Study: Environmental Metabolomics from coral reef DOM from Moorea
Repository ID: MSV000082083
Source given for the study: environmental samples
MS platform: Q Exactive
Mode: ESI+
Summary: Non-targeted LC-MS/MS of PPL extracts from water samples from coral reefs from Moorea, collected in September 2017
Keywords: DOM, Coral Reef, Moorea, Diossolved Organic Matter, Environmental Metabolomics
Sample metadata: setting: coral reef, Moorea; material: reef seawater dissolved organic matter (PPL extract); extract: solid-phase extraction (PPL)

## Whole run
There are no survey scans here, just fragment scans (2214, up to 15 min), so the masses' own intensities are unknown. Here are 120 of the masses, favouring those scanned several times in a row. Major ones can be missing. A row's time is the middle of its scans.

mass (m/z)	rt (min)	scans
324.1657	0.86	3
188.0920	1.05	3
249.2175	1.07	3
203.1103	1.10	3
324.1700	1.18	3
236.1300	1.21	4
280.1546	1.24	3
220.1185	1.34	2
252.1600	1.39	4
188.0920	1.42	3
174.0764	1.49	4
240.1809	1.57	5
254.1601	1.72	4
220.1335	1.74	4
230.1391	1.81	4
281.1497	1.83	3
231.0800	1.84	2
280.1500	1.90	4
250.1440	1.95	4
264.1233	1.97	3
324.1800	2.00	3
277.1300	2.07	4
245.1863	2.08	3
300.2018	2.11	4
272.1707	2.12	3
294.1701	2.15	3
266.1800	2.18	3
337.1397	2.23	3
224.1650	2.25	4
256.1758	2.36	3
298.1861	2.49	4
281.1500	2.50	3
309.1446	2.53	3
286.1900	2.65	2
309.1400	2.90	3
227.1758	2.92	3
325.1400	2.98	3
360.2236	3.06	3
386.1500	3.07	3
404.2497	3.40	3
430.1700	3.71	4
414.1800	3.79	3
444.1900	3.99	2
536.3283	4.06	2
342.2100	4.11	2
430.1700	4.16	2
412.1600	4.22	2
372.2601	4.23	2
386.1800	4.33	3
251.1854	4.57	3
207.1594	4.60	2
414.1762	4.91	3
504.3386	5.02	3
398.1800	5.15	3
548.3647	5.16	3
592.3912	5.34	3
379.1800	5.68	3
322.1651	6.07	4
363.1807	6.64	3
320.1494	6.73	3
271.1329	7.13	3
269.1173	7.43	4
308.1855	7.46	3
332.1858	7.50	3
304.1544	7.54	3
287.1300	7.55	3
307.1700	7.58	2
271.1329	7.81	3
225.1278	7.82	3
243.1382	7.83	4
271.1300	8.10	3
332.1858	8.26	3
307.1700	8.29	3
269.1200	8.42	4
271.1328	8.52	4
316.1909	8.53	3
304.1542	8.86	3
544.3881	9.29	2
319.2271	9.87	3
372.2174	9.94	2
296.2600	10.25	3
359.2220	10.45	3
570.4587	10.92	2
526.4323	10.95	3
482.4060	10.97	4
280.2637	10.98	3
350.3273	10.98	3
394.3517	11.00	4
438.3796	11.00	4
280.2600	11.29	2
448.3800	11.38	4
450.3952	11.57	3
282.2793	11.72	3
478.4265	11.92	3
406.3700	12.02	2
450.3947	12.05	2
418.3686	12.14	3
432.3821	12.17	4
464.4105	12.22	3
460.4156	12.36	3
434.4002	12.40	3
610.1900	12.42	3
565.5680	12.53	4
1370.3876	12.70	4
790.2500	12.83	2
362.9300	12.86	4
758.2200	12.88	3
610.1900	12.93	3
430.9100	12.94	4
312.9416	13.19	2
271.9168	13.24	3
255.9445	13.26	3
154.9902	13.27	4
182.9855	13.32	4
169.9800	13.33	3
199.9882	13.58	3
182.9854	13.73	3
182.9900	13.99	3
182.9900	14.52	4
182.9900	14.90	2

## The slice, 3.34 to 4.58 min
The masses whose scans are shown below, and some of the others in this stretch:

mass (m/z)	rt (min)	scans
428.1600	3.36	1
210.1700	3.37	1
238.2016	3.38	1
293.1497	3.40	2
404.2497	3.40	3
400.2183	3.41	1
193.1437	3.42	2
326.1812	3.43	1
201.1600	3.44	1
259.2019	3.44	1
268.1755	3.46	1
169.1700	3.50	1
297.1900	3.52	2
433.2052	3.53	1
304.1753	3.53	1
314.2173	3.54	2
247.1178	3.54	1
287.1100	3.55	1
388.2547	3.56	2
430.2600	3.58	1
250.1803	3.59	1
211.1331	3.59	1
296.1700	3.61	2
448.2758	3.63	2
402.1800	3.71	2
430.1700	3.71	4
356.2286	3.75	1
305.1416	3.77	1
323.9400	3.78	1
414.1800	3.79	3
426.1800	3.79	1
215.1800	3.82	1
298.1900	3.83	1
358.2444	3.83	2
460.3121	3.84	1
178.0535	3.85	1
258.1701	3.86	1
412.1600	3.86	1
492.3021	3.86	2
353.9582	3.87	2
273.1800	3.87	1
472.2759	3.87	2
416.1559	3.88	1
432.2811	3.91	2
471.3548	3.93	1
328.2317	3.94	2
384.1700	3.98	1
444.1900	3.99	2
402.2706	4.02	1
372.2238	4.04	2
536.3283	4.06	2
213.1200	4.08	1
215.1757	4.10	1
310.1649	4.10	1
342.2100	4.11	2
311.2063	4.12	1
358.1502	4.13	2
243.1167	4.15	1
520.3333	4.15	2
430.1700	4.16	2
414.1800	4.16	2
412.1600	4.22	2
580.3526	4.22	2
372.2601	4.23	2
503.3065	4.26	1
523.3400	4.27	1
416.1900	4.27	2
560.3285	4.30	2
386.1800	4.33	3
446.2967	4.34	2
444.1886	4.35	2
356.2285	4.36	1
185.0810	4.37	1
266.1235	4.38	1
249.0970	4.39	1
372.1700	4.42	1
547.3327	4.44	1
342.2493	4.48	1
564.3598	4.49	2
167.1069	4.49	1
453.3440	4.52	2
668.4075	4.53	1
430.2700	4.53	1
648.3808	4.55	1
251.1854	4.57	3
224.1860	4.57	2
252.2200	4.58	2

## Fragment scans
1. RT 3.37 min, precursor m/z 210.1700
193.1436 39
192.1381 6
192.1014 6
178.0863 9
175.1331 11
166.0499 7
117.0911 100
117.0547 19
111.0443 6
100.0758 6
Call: Likely formula C9H20O4 ([M+NH4]+, ion C9H24NO4+). Likely class: Organooxygen compounds.
Peak assignments: 117.0911 = C6H13O2+; 175.1331 = C9H19O3+ (H2O + NH3 lost); 193.1436 = C9H21O4+ (NH3 lost)

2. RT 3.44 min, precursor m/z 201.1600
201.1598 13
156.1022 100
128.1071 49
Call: Likely formula C10H20N2O2 ([M+H]+, ion C10H21N2O2+).
Peak assignments: 128.1071 = C7H14NO+ (C3H7NO lost); 156.1022 = C8H14NO2+ (C2H7N lost); 201.1598 = C10H21N2O2+ precursor

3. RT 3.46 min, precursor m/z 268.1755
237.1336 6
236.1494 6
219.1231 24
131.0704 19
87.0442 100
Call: Composition C11H26NO6+; not identified further.
Peak assignments: 87.0442 = C4H7O2+; 131.0704 = C6H11O3+; 219.1231 = C10H19O5+; 236.1494 = C10H22NO5+ (CH4O lost); 237.1336 = C10H21O6+ (CH5N lost)

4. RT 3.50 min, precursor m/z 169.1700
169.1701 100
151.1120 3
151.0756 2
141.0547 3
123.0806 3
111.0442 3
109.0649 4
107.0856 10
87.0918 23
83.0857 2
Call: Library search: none. Ranked ion formulas (unconfirmed): C10H21N2+ 0.10. Low-mass fragments fit 87.0918 C4H11N2+, 83.0857 C6H11+.

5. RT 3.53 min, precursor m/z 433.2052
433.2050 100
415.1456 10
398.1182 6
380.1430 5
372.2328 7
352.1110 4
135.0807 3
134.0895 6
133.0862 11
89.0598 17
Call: Composition C18H34NaO10+; not identified further. This ion alone may not settle the call.

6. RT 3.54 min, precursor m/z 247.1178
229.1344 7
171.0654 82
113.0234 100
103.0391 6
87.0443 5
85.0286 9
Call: Composition C11H19O6+; not identified further.
Peak assignments: 85.0286 = C4H5O2+ (C7H14O4 lost); 87.0443 = C4H7O2+ (C7H12O4 lost); 103.0391 = C4H7O3+ (C7H12O3 lost); 113.0234 = C5H5O3+ (C6H14O3 lost); 171.0654 = C8H11O4+ (C3H8O2 lost)

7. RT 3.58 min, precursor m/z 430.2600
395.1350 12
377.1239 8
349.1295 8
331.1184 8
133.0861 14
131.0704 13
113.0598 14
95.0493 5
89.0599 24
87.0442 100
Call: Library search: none. Ranked ion formulas (unconfirmed): C25H36NO5+ 0.22. Low-mass fragments fit 133.0861 C6H13O3+, 131.0704 C6H11O3+, 113.0598 C6H9O2+, 89.0599 C4H9O2+, 87.0442 C4H7O2+. Possible markers: 89.0599 (polyethylene glycol unit).

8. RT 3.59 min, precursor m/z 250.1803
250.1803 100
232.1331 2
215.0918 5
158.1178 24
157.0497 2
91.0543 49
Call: Likely formula C15H24NO2 ([M]+, ion C15H24NO2+).
Possible structures (probability): 21% C[N+](C)(CCCCCC(=O)O)Cc1ccccc1 as [M]+ (in silico); 3% 8-(benzylamino)octanoic acid, O=C(O)CCCCCCCNCc1ccccc1 as [M+H]+; 76% not listed
Peak assignments: 91.0543 = C7H7+ (C8H17NO2 lost); 158.1178 = C8H16NO2+ (C7H8 lost); 250.1803 = C15H24NO2+ precursor

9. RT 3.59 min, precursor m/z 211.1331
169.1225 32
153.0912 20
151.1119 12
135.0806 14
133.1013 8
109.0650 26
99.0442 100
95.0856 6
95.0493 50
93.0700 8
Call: Composition C12H19O3+; not identified further.
Peak assignments: 93.0700 = C7H9+ (C5H10O3 lost); 95.0493 = C6H7O+ (C6H12O2 lost); 95.0856 = C7H11+ (C5H8O3 lost); 99.0442 = C5H7O2+ (C7H12O lost); 109.0650 = C7H9O+ (C5H10O2 lost); 133.1013 = C10H13+ (C2H6O3 lost); 135.0806 = C9H11O+ (C3H8O2 lost); 151.1119 = C10H15O+ (C2H4O2 lost); 153.0912 = C9H13O2+ (C3H6O lost); 169.1225 = C10H17O2+ (C2H2O lost)

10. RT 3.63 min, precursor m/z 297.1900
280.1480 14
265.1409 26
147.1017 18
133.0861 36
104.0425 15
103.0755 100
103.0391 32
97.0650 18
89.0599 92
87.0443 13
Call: Likely formula C13H28O7 ([M+H]+, ion C13H29O7+).
Possible structures for C13H28O7 [M+H]+ (probability): 46% hexaethylene glycol monomethyl ether, COCCOCCOCCOCCOCCOCCO; 54% not listed
Peak assignments: 87.0443 = C4H7O2+; 89.0599 = C4H9O2+; 97.0650 = C6H9O+; 103.0391 = C4H7O3+; 103.0755 = C5H11O2+ (C8H18O5 lost); 133.0861 = C6H13O3+ (C7H16O4 lost); 147.1017 = C7H15O3+ (C6H14O4 lost)

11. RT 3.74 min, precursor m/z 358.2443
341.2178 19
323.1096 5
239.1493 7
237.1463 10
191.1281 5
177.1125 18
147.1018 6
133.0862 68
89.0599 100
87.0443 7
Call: Likely formula C15H32O8 ([M+NH4]+, ion C15H36NO8+). Likely class: Organooxygen compounds.
Peak assignments: 87.0443 = C4H7O2+; 89.0599 = C4H9O2+; 133.0862 = C6H13O3+; 147.1018 = C7H15O3+; 177.1125 = C8H17O4+; 191.1281 = C9H19O4+; 239.1493 = C10H23O6+ (C5H13NO2 lost); 341.2178 = C15H33O8+ (NH3 lost)

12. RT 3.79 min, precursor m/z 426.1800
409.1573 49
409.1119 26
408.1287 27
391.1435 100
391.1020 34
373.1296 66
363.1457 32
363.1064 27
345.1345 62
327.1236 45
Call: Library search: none. No formula scored well. Losses from the precursor: H2O + NH3 to 391.1435.

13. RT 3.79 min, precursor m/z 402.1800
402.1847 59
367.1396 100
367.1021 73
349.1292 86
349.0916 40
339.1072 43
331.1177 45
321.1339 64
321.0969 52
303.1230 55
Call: Likely metal adduct ion.

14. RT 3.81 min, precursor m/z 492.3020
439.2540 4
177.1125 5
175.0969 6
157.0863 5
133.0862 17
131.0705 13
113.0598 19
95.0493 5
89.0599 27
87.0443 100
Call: [M+NH4]+ of C20H42O12; a weak lead is OCCOCCOCCOCCOCCOOCCOCCOCCOCCOCCO or something close to it. Likely class: Organooxygen compounds.
Possible structures for C20H42O12 [M+NH4]+ (probability): 20% OCCOCCOCCOCCOCCOOCCOCCOCCOCCOCCO; 80% not listed
Peak assignments: 87.0443 = C4H7O2+; 89.0599 = C4H9O2+; 95.0493 = C6H7O+; 113.0598 = C6H9O2+; 131.0705 = C6H11O3+; 133.0862 = C6H13O3+; 157.0863 = C8H13O3+; 175.0969 = C8H15O4+; 177.1125 = C8H17O4+

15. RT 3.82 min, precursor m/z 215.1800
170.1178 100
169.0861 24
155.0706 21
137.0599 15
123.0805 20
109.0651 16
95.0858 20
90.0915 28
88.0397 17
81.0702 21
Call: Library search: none. No formula scored well. Low-mass fragments fit 95.0858 C7H11+, 81.0702 C6H9+.

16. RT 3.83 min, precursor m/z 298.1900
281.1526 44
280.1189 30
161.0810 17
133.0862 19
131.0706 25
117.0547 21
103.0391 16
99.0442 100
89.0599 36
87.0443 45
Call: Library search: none. No formula scored well. Low-mass fragments fit 133.0862 C6H13O3+, 89.0599 C4H9O2+, 87.0443 C4H7O2+. Possible markers: 133.0862 (polyethylene glycol unit), 89.0599 (polyethylene glycol unit).

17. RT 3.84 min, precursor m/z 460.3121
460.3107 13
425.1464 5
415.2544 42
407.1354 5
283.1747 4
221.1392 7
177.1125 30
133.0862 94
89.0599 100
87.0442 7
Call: [M+NH4]+ of C20H42O10; best candidate, uncertain: PEG-10EO, CCOCCOCCOCCOCCOCCOCCOCCOCCOCCO. Likely class: Organooxygen compounds.
Possible structures for C20H42O10 [M+NH4]+ (probability): 53% PEG-10EO, CCOCCOCCOCCOCCOCCOCCOCCOCCOCCO; 47% not listed
Peak assignments: 87.0442 = C4H7O2+; 89.0599 = C4H9O2+; 133.0862 = C6H13O3+; 177.1125 = C8H17O4+; 221.1392 = C10H21O5+; 283.1747 = C12H27O7+ (C8H19NO3 lost); 415.2544 = C18H39O10+ (C2H7N lost); 460.3107 = C20H46NO10+ precursor

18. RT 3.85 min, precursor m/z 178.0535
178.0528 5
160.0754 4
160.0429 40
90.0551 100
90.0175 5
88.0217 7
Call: Likely formula C6H11NO3S ([M+H]+, ion C6H12NO3S+).
Possible structures for C6H11NO3S [M+H]+ (probability): 16% 2-[methyl(3-sulfanylpropanoyl)amino]acetic acid, CN(CC(=O)O)C(=O)CCS; 13% N-(3-Mercaptopropanoyl)-Alanine, CC(NC(=O)CCS)C(=O)O; 7% 3-(3-sulfanylpropanoylamino)propanoic acid, O=C(O)CCNC(=O)CCS; 64% not listed
Peak assignments: 88.0217 = C3H6NS+ (C3H6O3 lost); 90.0551 = C3H8NO2+ (C3H4OS lost); 160.0429 = C6H10NO2S+ (H2O lost); 178.0528 = C6H12NO3S+ precursor

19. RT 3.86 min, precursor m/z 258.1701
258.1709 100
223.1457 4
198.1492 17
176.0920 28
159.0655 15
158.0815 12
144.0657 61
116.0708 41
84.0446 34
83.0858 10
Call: Composition C13H24NO4+; not identified further. Likely class: Carboxylic acids and derivatives.
Peak assignments: 83.0858 = C6H11+ (C7H13NO4 lost); 84.0446 = C4H6NO+ (C9H18O3 lost); 116.0708 = C5H10NO2+ (C8H14O2 lost); 144.0657 = C6H10NO3+ (C7H14O lost); 158.0815 = C7H12NO3+ (C6H12O lost); 159.0655 = C7H11O4+ (C6H13N lost); 176.0920 = C7H14NO4+ (C6H10 lost); 198.1492 = C11H20NO2+ (C2H4O2 lost); 258.1709 = C13H24NO4+ precursor

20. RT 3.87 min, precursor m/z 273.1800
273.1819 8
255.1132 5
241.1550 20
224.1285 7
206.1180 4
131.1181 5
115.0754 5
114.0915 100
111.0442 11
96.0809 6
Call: Likely formula C13H24N2O4 ([M+H]+, ion C13H25N2O4+). Likely class: Fatty Acyls.
Possible structures for C13H24N2O4 [M+H]+ (probability): 7% NC(=O)CCCCCNC(=O)CCCCCC(=O)O (in silico); 5% COC(=O)CCCCC(=O)NCCCCCC(N)=O (in silico); 88% not listed
Peak assignments: 96.0809 = C6H10N+ (C7H15NO4 lost); 111.0442 = C6H7O2+ (C7H18N2O2 lost); 114.0915 = C6H12NO+ (C7H13NO3 lost); 115.0754 = C6H11O2+ (C7H14N2O2 lost); 131.1181 = C6H15N2O+ (C7H10O3 lost); 206.1180 = C12H16NO2+; 224.1285 = C12H18NO3+; 241.1550 = C12H21N2O3+ (CH4O lost); 273.1819 = C13H25N2O4+ precursor

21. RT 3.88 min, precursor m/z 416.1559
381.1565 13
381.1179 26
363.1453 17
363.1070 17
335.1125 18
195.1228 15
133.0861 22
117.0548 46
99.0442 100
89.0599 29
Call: Likely formula C18H22O10 ([M+NH4]+, ion C18H26NO10+).
Peak assignments: 89.0599 = C4H9O2+; 99.0442 = C5H7O2+; 117.0548 = C5H9O3+; 133.0861 = C6H13O3+; 195.1228 = C8H19O5+; 335.1125 = C17H19O7+; 363.1070 = C18H19O8+ (2 H2O + NH3 lost); 381.1179 = C18H21O9+ (H2O + NH3 lost)

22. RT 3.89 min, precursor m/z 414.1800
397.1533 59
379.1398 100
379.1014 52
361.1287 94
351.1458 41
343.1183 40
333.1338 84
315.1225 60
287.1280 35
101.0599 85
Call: Likely metal adduct ion. This scan alone may not settle the call.

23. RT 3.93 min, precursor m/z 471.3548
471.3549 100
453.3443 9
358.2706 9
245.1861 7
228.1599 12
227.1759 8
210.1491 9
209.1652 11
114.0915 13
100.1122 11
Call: Likely formula C24H46N4O5 ([M+H]+, ion C24H47N4O5+). Likely class: Fatty Acyls.
Peak assignments: 100.1122 = C6H14N+; 114.0915 = C6H12NO+; 209.1652 = C12H21N2O+; 210.1491 = C12H20NO2+; 227.1759 = C12H23N2O2+; 228.1599 = C12H22NO3+; 245.1861 = C12H25N2O3+; 358.2706 = C18H36N3O4+ (C6H11NO lost); 453.3443 = C24H45N4O4+ (H2O lost); 471.3549 = C24H47N4O5+ precursor

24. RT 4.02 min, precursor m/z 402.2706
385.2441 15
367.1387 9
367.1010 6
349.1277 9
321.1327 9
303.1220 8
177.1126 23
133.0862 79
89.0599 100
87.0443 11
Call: Likely formula C17H36O9 ([M+NH4]+, ion C17H40NO9+). Likely class: Organooxygen compounds.
Peak assignments: 87.0443 = C4H7O2+; 89.0599 = C4H9O2+; 133.0862 = C6H13O3+; 177.1126 = C8H17O4+; 385.2441 = C17H37O9+ (NH3 lost)

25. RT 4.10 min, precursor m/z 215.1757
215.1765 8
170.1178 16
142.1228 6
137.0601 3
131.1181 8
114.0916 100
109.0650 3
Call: Likely formula C11H22N2O2 ([M+H]+, ion C11H23N2O2+).
Peak assignments: 114.0916 = C6H12NO+ (C5H11NO lost); 131.1181 = C6H15N2O+ (C5H8O lost); 142.1228 = C8H16NO+ (C3H7NO lost); 170.1178 = C9H16NO2+ (C2H7N lost); 215.1765 = C11H23N2O2+ precursor

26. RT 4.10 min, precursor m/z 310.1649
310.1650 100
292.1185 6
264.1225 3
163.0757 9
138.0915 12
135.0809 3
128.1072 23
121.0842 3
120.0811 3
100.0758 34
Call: Tentative composition C16H24NO5+.
Peak assignments: 100.0758 = C5H10NO+; 120.0811 = C8H10N+ (C8H14O5 lost); 128.1072 = C7H14NO+ (C9H10O4 lost); 135.0809 = C9H11O+ (C7H13NO4 lost); 138.0915 = C8H12NO+ (C8H12O4 lost); 163.0757 = C10H11O2+ (C6H13NO3 lost); 264.1225 = C14H18NO4+ (C2H6O lost); 310.1650 = C16H24NO5+ precursor

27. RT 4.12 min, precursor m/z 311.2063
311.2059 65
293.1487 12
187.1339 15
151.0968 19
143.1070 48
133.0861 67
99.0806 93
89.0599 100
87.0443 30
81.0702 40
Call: Likely formula C14H30O7 ([M+H]+, ion C14H31O7+).
Peak assignments: 81.0702 = C6H9+; 87.0443 = C4H7O2+; 89.0599 = C4H9O2+; 99.0806 = C6H11O+; 133.0861 = C6H13O3+ (C8H18O4 lost); 143.1070 = C8H15O2+; 151.0968 = C6H15O4+ (C8H16O3 lost); 311.2059 = C14H31O7+ precursor

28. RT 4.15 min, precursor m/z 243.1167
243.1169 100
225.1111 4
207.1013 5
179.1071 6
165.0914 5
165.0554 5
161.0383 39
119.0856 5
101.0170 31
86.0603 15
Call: Likely formula C11H18N2O2S ([M+H]+, ion C11H19N2O2S+).
Peak assignments: 86.0603 = C4H8NO+ (C7H11NOS lost); 101.0170 = C3H5N2S+ (C8H14O2 lost); 119.0856 = C9H11+ (C2H8N2O2S lost); 161.0383 = C5H9N2O2S+ (C6H10 lost); 165.0914 = C10H13O2+ (CH6N2S lost); 179.1071 = C11H15O2+ (H4N2S lost); 243.1169 = C11H19N2O2S+ precursor

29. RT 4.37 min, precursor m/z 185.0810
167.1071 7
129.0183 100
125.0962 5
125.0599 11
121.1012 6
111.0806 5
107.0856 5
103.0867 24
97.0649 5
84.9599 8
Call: Composition C9H13O4+; not identified further.
Peak assignments: 97.0649 = C6H9O+ (C3H4O3 lost); 107.0856 = C8H11+ (CH2O4 lost); 111.0806 = C7H11O+ (C2H2O3 lost); 125.0599 = C7H9O2+ (C2H4O2 lost); 129.0183 = C5H5O4+ (C4H8 lost)

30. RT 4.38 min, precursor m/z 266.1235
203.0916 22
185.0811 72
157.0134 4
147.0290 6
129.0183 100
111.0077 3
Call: [M+NH4]+ of C10H16O7; best candidate, uncertain: 2-(2-butoxy-2-oxoethyl)-2-hydroxybutanedioic acid, CCCCOC(=O)CC(O)(CC(=O)O)C(=O)O. Likely class: Carboxylic acids and derivatives.
Possible structures for C10H16O7 [M+NH4]+ (probability): 60% 2-(2-butoxy-2-oxoethyl)-2-hydroxybutanedioic acid, CCCCOC(=O)CC(O)(CC(=O)O)C(=O)O; 40% not listed
Peak assignments: 129.0183 = C5H5O4+; 147.0290 = C5H7O5+ (C5H13NO2 lost); 185.0811 = C9H13O4+; 203.0916 = C9H15O5+ (CH5NO2 lost)

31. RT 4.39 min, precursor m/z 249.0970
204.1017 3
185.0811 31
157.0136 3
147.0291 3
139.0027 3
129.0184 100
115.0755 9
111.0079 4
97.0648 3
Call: Elutes with scan 30, and the two masses fit one molecule, C10H16O7, as [M+NH4]+ there and [M+H]+ here. The ion is then C10H17O7+.
Possible structures for C10H16O7 [M+H]+ (probability): 46% 2-(2-butoxy-2-oxoethyl)-2-hydroxybutanedioic acid, CCCCOC(=O)CC(O)(CC(=O)O)C(=O)O; 54% not listed
Peak assignments: 115.0755 = C6H11O2+ (C4H6O5 lost); 129.0184 = C5H5O4+ (C5H12O3 lost); 185.0811 = C9H13O4+ (CH2O2 + H2O lost)

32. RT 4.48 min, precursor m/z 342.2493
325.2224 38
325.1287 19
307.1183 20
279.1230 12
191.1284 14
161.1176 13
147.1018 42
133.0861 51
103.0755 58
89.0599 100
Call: Likely formula C15H32O7 ([M+NH4]+, ion C15H36NO7+). Likely class: Organooxygen compounds.
Peak assignments: 89.0599 = C4H9O2+; 103.0755 = C5H11O2+; 133.0861 = C6H13O3+; 147.1018 = C7H15O3+; 161.1176 = C8H17O3+; 325.2224 = C15H33O7+ (NH3 lost)

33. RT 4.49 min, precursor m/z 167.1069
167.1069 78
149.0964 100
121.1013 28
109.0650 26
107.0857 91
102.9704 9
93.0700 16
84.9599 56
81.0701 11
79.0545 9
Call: Composition C10H15O2+; not identified further.
Peak assignments: 79.0545 = C6H7+ (C4H8O2 lost); 81.0701 = C6H9+ (C4H6O2 lost); 93.0700 = C7H9+ (C3H6O2 lost); 107.0857 = C8H11+ (C2H4O2 lost); 109.0650 = C7H9O+ (C3H6O lost); 121.1013 = C9H13+ (CH2O2 lost); 149.0964 = C10H13O+ (H2O lost); 167.1069 = C10H15O2+ precursor

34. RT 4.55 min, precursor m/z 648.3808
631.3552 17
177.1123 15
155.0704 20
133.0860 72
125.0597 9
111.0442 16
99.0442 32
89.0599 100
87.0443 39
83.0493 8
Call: Likely formula C28H54O15 ([M+NH4]+, ion C28H58NO15+).
Possible structures for C28H54O15 [M+NH4]+ (probability): 14% OCCOCCOCCOCCOCCOCCOC1COC2C(OCCOCCOCCOCCOCCO)COC12 (in silico); 86% not listed
Peak assignments: 83.0493 = C5H7O+; 87.0443 = C4H7O2+; 89.0599 = C4H9O2+; 99.0442 = C5H7O2+; 111.0442 = C6H7O2+; 125.0597 = C7H9O2+; 133.0860 = C6H13O3+; 155.0704 = C8H11O3+; 177.1123 = C8H17O4+; 631.3552 = C28H55O15+ (NH3 lost)

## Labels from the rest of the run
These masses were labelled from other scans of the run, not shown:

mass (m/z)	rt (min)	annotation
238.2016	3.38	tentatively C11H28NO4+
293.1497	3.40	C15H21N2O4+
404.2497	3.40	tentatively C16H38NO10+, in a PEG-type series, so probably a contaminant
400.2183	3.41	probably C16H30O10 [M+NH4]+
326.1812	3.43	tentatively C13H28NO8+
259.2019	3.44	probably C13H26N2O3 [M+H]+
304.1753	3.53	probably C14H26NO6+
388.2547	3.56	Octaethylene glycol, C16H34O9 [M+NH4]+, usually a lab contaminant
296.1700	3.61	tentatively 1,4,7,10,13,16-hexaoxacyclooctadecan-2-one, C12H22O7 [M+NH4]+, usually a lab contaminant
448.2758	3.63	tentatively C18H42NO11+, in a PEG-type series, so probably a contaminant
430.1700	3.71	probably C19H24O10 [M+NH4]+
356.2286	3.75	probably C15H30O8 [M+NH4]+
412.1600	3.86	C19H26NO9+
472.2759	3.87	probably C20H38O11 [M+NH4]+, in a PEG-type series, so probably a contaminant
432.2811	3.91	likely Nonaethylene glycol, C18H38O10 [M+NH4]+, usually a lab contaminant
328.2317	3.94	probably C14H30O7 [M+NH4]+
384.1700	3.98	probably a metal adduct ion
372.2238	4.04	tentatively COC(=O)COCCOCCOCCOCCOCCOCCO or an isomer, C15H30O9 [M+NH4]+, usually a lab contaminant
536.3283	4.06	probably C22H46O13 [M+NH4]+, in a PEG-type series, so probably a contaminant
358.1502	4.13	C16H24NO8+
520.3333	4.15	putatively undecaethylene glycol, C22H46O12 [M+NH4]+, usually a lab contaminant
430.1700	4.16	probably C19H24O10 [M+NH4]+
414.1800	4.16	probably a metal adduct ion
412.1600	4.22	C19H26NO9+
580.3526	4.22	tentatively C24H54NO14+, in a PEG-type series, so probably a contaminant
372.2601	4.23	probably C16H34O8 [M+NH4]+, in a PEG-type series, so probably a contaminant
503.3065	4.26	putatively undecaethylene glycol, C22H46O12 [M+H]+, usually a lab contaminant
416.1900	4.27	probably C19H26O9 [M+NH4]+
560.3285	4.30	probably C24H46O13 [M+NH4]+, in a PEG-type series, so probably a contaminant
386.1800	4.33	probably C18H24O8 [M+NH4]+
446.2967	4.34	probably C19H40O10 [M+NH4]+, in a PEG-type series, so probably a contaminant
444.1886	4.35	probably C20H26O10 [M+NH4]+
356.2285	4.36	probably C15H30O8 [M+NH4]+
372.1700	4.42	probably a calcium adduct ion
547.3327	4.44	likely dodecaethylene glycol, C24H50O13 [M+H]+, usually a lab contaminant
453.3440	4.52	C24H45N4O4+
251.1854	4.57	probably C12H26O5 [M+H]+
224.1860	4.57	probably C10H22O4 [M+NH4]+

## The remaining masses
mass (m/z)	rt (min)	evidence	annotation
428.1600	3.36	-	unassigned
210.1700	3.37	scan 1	probably C9H20O4 [M+NH4]+
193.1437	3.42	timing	probably [M+H]+ of the molecule that gives 210.1700 (C9H20O4)
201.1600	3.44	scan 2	probably C10H20N2O2 [M+H]+
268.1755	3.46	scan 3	C11H26NO6+
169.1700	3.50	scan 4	unassigned
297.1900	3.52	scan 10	probably C13H28O7 [M+H]+
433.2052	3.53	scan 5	probably C18H34NaO10+
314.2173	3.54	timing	probably [M+NH4]+ of the molecule that gives 297.1900 (C13H28O7)
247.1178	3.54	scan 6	C11H19O6+
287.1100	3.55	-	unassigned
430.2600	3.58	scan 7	unassigned
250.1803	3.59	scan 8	probably C15H24NO2 [M]+
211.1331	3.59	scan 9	C12H19O3+
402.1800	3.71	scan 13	probably a metal adduct ion
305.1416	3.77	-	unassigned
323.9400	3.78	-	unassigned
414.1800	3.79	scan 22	probably a metal adduct ion
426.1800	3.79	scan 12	unassigned
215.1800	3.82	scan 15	unassigned
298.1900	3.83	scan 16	unassigned
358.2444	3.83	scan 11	probably C15H32O8 [M+NH4]+, in a PEG-type series, so probably a contaminant
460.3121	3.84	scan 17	tentatively PEG-10EO, C20H42O10 [M+NH4]+, usually a lab contaminant
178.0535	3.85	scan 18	probably C6H11NO3S [M+H]+
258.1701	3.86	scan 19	C13H24NO4+
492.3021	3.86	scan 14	tentatively OCCOCCOCCOCCOCCOOCCOCCOCCOCCOCCO or an isomer, C20H42O12 [M+NH4]+, usually a lab contaminant
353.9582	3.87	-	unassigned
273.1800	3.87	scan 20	probably C13H24N2O4 [M+H]+
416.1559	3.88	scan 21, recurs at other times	probably C18H22O10 [M+NH4]+ (perhaps background, or a peak's tail)
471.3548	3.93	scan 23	probably C24H46N4O5 [M+H]+
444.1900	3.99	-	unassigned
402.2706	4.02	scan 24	probably C17H36O9 [M+NH4]+, in a PEG-type series, so probably a contaminant
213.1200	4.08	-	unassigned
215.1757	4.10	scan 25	probably C11H22N2O2 [M+H]+
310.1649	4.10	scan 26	tentatively C16H24NO5+
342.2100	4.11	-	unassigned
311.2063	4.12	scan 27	probably C14H30O7 [M+H]+
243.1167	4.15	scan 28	probably C11H18N2O2S [M+H]+
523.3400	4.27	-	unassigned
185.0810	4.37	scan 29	C9H13O4+
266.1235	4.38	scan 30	tentatively 2-(2-butoxy-2-oxoethyl)-2-hydroxybutanedioic acid, C10H16O7 [M+NH4]+
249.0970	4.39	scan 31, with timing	probably [M+H]+ of the molecule that gives 266.1235 (C10H16O7)
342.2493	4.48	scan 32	probably C15H32O7 [M+NH4]+, in a PEG-type series, so probably a contaminant
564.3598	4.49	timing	probably [M+NH4]+ of the molecule that gives 547.3327 (likely dodecaethylene glycol), usually a lab contaminant
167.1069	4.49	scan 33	C10H15O2+
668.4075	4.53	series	likely a PEG-type polymer or detergent, in a series with steps of C2H4O
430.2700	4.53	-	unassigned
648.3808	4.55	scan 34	probably C28H54O15 [M+NH4]+, in a PEG-type series, so probably a contaminant
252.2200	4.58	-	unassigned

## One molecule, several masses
- At 3.37 min, 2 masses probably come from one molecule, C9H20O4: 210.1700 [M+NH4]+ and 193.1437 [M+H]+.
- At 3.52 min, 2 masses probably come from one molecule, C13H28O7: 297.1900 [M+H]+ and 314.2173 [M+NH4]+.
- At 4.38 min, 2 masses probably come from one molecule, tentatively 2-(2-butoxy-2-oxoethyl)-2-hydroxybutanedioic acid (C10H16O7): 266.1235 [M+NH4]+ and 249.0970 [M+H]+.
- At 4.44 min, 2 masses probably come from one molecule, likely dodecaethylene glycol (C24H50O13), usually a lab contaminant: 547.3327 [M+H]+ and 564.3598 [M+NH4]+.